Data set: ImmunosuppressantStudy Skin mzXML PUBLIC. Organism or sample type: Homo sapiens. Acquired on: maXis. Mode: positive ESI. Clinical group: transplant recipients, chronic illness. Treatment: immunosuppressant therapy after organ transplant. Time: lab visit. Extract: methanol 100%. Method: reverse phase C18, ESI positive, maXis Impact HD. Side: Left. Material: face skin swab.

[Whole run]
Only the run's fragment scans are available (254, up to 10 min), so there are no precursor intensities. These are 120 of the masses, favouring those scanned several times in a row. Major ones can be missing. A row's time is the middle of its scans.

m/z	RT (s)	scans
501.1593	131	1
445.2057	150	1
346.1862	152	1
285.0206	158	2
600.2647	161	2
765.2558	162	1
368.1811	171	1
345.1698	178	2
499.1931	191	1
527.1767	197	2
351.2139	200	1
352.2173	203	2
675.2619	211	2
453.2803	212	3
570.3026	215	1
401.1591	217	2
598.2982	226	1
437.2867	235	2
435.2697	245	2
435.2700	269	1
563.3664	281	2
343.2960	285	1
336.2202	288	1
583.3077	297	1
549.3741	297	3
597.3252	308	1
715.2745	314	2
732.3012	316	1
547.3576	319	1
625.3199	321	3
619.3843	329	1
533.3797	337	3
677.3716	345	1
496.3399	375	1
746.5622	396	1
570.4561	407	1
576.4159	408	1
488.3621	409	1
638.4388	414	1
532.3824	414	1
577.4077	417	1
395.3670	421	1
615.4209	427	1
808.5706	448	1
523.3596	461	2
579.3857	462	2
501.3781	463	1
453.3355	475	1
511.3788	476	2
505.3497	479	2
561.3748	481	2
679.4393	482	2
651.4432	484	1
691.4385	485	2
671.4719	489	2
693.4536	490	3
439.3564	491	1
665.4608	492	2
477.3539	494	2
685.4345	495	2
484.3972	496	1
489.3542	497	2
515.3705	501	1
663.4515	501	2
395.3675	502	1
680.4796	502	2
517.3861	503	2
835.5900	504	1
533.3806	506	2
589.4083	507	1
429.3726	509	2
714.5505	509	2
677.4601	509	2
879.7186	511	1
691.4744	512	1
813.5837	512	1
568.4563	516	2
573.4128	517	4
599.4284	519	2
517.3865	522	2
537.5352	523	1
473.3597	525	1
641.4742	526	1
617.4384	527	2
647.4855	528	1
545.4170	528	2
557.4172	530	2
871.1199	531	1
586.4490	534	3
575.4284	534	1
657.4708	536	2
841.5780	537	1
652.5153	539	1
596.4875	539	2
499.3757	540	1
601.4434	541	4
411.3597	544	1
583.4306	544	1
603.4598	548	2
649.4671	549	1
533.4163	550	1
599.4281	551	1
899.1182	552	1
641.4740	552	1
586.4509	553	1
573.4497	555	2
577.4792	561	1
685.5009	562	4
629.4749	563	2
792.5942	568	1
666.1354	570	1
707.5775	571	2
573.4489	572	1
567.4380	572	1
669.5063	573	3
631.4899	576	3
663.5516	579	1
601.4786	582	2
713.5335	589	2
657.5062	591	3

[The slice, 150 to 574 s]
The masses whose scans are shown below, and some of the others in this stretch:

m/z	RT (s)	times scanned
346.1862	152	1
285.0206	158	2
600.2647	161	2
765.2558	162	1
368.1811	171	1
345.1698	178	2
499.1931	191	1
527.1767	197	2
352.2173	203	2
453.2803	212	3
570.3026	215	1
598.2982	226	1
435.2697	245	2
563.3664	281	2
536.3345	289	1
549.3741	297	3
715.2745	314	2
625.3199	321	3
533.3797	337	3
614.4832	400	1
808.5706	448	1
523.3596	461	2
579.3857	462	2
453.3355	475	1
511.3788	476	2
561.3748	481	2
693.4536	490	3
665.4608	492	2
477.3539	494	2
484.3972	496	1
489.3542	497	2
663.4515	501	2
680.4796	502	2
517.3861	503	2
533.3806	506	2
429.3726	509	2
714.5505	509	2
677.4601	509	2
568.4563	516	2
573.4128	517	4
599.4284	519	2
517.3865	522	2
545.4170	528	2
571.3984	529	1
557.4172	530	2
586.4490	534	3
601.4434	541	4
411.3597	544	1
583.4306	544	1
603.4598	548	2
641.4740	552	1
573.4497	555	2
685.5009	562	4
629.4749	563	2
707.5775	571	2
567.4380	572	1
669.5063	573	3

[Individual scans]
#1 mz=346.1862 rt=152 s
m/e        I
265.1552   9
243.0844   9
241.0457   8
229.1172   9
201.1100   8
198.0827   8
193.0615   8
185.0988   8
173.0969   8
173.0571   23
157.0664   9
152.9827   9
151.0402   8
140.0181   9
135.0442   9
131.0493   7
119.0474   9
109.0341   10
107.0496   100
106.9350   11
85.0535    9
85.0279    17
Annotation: Assigned ions: 107.0496 C7H7O+, 85.0279 C4H5O2+. C16H28NO7+; most likely C16H24O7 as [M+NH4]+. No structure assigned. Estimated probability 0.94.
Candidates for C16H24O7 [M+NH4]+, with the chance of each:
- Rhododendrin, CC(CCc1ccc(O)cc1)OC1OC(CO)C(O)C(O)C1O, p=0.34
- CC(O)CCc1ccc(OC2OC(CO)C(O)C(O)C2O)cc1, p=0.26
- CC(CCc1ccc(O)cc1)OC1C(O)OC(CO)C(O)C1O, p=0.05
- other, p=0.35

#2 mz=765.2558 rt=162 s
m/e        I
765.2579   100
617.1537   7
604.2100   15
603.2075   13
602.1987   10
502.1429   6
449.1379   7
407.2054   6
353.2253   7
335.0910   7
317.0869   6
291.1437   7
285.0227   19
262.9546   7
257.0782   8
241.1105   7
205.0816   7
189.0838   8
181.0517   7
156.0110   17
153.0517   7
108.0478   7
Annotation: Peaks explained: 317.0869 C13H17O9+, 291.1437 C13H23O7+, 257.0782 C13H14NaO4+, 153.0517 C6H10NaO3+. Tentatively Eleutheroside E, COc1cc(C2OCC3C(c4cc(OC)c(OC5OC(CO)C(O)C(O)C5O)c(OC)c4)OCC23)cc(OC)c1OC1OC(CO)C(O)C(O)C1O or a related isomer (C34H46O18, [M+Na]+). Estimated probability 0.56.

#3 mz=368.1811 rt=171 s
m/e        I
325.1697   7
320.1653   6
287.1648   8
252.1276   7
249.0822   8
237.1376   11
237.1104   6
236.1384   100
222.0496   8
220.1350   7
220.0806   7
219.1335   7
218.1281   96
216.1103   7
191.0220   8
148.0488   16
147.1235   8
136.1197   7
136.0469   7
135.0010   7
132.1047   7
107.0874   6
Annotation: Fragment formulas: 237.1376 C16H17N2+, 236.1384 C12H18N3O2+, 222.0496 C9H8N3O4+, 220.0806 C8H14NO6+, 218.1281 C12H16N3O+. C17H26N3O6+; most likely C17H25N3O6 as [M+H]+. No structure assigned. Estimated probability 0.92. Likely class: Pyrimidine nucleosides.
Candidates for C17H25N3O6 [M+H]+, with the chance of each:
- CCCCCC(O)c1cnc2ccn(C3OC(CO)C(O)C3O)c(=O)n12 (in silico), p=0.15
- other, p=0.85

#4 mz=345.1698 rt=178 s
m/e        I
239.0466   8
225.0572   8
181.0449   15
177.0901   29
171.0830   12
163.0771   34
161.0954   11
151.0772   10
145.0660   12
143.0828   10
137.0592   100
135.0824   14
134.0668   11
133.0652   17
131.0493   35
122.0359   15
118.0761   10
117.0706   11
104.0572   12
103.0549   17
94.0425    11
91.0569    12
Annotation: Peaks explained: 137.0592 C8H9O2+, 131.0493 C9H7O+. The ion is C20H25O5+. Estimated probability 1.00.
Candidates, with the chance of each:
- 3,4-Divanillyltetrahydrofuran, COc1cc(CC2COCC2Cc2ccc(O)c(OC)c2)ccc1O as [M+H]+, p=0.09
- Secoisolariciresinol, COc1cc(CC(CO)C(CO)Cc2ccc(O)c(OC)c2)ccc1O as [M+H-H2O]+, p=0.06
- other, p=0.85

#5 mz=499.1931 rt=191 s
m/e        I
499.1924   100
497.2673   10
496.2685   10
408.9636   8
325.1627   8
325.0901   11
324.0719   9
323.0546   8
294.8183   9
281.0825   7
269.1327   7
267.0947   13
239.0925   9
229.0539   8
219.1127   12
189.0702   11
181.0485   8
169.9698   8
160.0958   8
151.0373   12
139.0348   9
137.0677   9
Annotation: Best ion formula, uncertain: C25H32NaO9+. This ion alone may not settle the call.

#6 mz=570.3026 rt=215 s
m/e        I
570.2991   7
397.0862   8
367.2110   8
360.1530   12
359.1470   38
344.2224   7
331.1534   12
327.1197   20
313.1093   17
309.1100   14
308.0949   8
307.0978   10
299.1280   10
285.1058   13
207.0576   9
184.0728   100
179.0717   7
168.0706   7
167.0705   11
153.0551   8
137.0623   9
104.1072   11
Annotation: Low-mass fragments fit 153.0551 C8H9O3+, 104.1072 C5H14NO+.

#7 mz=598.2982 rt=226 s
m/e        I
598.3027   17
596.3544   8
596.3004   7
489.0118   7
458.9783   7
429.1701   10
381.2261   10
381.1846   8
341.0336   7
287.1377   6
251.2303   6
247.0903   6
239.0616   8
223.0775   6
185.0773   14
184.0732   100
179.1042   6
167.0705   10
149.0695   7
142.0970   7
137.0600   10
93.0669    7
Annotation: Low-mass fragments fit 142.0970 C6H12N3O+.

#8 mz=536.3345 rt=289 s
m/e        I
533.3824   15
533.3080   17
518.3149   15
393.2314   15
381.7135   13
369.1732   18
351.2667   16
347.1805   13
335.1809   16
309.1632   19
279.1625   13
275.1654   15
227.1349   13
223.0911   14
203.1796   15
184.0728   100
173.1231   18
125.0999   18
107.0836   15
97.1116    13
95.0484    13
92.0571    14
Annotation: Fragment formulas: 275.1654 C17H23O3+, 203.1796 C15H23+, 184.0728 C5H15NO4P+. Best ion formula, uncertain: C26H51NO8P+.

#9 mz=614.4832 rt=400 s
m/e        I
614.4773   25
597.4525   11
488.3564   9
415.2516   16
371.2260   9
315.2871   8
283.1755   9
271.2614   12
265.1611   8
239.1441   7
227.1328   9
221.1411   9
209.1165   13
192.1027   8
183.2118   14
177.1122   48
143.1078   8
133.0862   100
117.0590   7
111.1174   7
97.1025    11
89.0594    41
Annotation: Assigned ions: 415.2516 C18H39O10+, 209.1165 C12H17O3+, 183.2118 C13H27+, 177.1122 C8H17O4+, 133.0862 C6H13O3+, 89.0594 C4H9O2+. C31H68NO10+; most likely C31H64O10 as [M+NH4]+. No structure assigned. Estimated probability 0.95. Likely class: Organooxygen compounds.

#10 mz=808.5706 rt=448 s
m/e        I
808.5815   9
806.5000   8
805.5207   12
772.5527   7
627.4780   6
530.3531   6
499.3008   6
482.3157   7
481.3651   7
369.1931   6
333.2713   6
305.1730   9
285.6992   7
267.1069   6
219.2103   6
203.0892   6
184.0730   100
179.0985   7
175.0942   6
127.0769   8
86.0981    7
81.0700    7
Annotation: Fragment formulas: 305.1730 C18H25O4+, 184.0730 C5H15NO4P+, 81.0700 C6H9+. C42H83NO11P+; most likely C42H82NO11P as [M+H]+. No structure assigned. Estimated probability 0.76. Likely class: Glycerophospholipids.
Candidates, with the chance of each:
- CCCCCCCCCCCCCCCC(=O)OCC(COP(=O)([O-])OCC[N+](C)(C)C)OC(=O)CCCCCCCC1OOC(CCCCCCCC)O1 as [M+H]+, p=0.42
- CCCCCCCCCCCCCCCC(=O)OCC(COP(=O)(O)OCC[N+](C)(C)C)OC(=O)CCCCCCCC1OOOC1CCCCCCCC as [M]+, p=0.08
- other, p=0.50

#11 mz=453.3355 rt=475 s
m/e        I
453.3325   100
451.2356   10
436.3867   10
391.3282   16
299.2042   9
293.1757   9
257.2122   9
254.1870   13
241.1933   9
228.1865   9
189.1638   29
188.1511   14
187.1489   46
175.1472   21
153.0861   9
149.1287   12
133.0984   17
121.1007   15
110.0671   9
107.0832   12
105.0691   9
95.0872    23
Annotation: Low-mass fragments fit 121.1007 C9H13+.

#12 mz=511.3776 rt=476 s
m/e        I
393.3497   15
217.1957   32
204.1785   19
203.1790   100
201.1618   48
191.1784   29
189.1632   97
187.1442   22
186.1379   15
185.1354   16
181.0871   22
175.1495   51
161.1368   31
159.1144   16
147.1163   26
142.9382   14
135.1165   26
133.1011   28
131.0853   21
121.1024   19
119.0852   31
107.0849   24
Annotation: Peaks explained: 217.1957 C16H25+, 203.1790 C15H23+, 189.1632 C14H21+. The ion is C33H51O4+. Estimated probability 1.00. Likely class: Prenol lipids.

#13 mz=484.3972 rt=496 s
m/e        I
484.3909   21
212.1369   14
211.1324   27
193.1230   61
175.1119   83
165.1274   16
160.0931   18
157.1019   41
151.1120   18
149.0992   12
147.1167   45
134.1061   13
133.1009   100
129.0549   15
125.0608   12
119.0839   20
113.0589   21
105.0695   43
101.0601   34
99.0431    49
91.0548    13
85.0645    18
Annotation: Assigned ions: 193.1230 C12H17O2+, 175.1119 C12H15O+, 133.1009 C10H13+, 99.0431 C5H7O2+. C28H54NO5+; most likely C28H50O5 as [M+NH4]+. No structure assigned. Estimated probability 0.92.

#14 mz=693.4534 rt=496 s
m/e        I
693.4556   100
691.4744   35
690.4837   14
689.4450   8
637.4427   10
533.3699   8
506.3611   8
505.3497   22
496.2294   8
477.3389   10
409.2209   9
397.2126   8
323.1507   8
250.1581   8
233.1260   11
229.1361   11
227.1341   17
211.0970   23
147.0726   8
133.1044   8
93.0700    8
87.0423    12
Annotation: Best ion formula, uncertain: C37H66NaO10+. This scan alone may not settle the call.

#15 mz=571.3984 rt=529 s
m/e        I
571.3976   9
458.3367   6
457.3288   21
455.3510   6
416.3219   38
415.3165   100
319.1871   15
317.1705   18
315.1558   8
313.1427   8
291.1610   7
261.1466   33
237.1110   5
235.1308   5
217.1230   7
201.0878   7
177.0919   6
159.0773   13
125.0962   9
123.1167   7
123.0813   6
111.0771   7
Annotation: Low-mass fragments fit 123.1167 C9H15+, 123.0813 C8H11O+.

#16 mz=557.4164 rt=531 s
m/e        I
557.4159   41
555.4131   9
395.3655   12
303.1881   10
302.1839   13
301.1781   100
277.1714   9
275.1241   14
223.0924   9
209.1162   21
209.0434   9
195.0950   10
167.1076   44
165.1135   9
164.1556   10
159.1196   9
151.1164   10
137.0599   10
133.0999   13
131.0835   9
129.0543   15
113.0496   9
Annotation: Losses from the precursor: C6H10O5 to 395.3655. Best ion formula, uncertain: C35H57O5+. This scan alone may not settle the call. Estimated probability 0.57.
Candidates for C35H56O5 [M+H]+, with the chance of each:
- Hericene A, CCCCCCCCCCCCCCCC(=O)OCc1cc(OC)c(CC=C(C)CCC=C(C)C)c(O)c1C=O, p=0.11
- other, p=0.89

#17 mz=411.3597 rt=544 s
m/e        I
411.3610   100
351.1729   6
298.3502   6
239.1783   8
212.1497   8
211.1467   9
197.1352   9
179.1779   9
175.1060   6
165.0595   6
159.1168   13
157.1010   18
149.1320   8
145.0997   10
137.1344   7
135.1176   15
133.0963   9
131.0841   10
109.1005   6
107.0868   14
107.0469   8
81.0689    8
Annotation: Best ion formula, uncertain: C29H47O+. This scan alone may not settle the call.

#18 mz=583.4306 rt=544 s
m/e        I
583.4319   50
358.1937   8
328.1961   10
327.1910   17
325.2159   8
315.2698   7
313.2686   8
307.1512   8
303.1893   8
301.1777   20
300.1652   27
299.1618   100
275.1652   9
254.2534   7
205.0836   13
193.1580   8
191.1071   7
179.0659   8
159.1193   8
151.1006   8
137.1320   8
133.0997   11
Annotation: Low-mass fragments fit 137.1320 C10H17+.

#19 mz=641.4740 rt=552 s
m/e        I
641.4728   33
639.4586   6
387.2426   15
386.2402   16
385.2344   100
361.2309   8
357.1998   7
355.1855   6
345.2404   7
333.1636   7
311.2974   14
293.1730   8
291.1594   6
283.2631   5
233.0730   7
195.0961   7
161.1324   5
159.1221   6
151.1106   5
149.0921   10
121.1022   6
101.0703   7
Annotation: Fragment formulas: 385.2344 C22H34NaO4+, 291.1594 C17H23O4+, 283.2631 C18H35O2+, 161.1324 C12H17+, 121.1022 C9H13+. Best ion formula, uncertain: C38H66NaO6+. Estimated probability 0.56.

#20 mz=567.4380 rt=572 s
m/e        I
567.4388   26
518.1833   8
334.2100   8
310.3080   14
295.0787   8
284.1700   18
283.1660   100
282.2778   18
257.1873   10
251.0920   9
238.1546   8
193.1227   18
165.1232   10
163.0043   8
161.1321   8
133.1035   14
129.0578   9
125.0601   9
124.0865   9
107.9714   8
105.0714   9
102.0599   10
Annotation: Low-mass fragments fit 165.1232 C6H17N2O3+, 161.1321 C12H17+, 125.0601 C7H9O2+, 124.0865 C6H10N3+.

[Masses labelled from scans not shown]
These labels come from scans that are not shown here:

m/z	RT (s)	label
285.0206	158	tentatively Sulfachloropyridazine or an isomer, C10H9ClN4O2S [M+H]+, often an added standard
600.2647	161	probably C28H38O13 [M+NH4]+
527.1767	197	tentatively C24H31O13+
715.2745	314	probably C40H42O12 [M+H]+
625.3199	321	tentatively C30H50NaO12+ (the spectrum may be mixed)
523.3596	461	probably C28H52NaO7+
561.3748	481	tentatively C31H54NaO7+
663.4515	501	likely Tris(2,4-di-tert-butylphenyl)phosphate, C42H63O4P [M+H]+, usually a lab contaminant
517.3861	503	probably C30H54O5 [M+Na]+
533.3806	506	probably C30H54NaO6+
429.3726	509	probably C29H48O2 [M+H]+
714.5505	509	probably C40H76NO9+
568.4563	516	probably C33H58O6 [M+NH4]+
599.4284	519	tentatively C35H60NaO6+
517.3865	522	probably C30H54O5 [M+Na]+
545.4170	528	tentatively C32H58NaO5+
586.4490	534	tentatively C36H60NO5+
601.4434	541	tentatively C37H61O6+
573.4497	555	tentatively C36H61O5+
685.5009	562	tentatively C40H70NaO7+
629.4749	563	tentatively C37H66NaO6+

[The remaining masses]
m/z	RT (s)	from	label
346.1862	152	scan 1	probably C16H24O7 [M+NH4]+
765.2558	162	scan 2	tentatively Eleutheroside E or an isomer, C34H46O18 [M+Na]+
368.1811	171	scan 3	probably C17H25N3O6 [M+H]+
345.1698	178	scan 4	C20H25O5+
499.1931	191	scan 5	tentatively C25H32NaO9+
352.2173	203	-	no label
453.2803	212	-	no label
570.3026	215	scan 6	no label
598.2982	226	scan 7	no label
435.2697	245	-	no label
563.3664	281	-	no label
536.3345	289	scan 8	tentatively C26H51NO8P+
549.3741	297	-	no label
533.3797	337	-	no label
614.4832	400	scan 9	probably C31H64O10 [M+NH4]+
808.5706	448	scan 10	probably C42H82NO11P [M+H]+
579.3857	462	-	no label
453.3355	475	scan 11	no label
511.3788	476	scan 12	C33H51O4+
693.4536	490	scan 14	tentatively C37H66NaO10+
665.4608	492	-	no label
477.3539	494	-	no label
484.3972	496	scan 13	probably C28H50O5 [M+NH4]+
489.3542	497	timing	probably [M+Na]+ of the molecule that gives 484.3972 (C28H50O5)
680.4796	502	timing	probably [M+NH4]+ of the molecule that gives 663.4515 (likely Tris(2,4-di-tert-butylphenyl)phosphate), usually a lab contaminant
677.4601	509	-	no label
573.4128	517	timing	probably [M+Na]+ of the molecule that gives 568.4563 (C33H58O6)
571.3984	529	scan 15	no label
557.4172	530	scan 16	tentatively C35H57O5+
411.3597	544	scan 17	tentatively C29H47O+
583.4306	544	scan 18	no label
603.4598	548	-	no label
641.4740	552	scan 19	tentatively C38H66NaO6+
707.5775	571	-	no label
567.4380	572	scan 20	no label
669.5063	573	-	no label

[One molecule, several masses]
- At 496 s, 2 masses probably come from one molecule, C28H50O5: 484.3972 [M+NH4]+ and 489.3542 [M+Na]+.
- At 501 s, 2 masses probably come from one molecule, likely Tris(2,4-di-tert-butylphenyl)phosphate (C42H63O4P), usually a lab contaminant: 663.4515 [M+H]+ and 680.4796 [M+NH4]+.
- At 516 s, 2 masses probably come from one molecule, C33H58O6: 568.4563 [M+NH4]+ and 573.4128 [M+Na]+.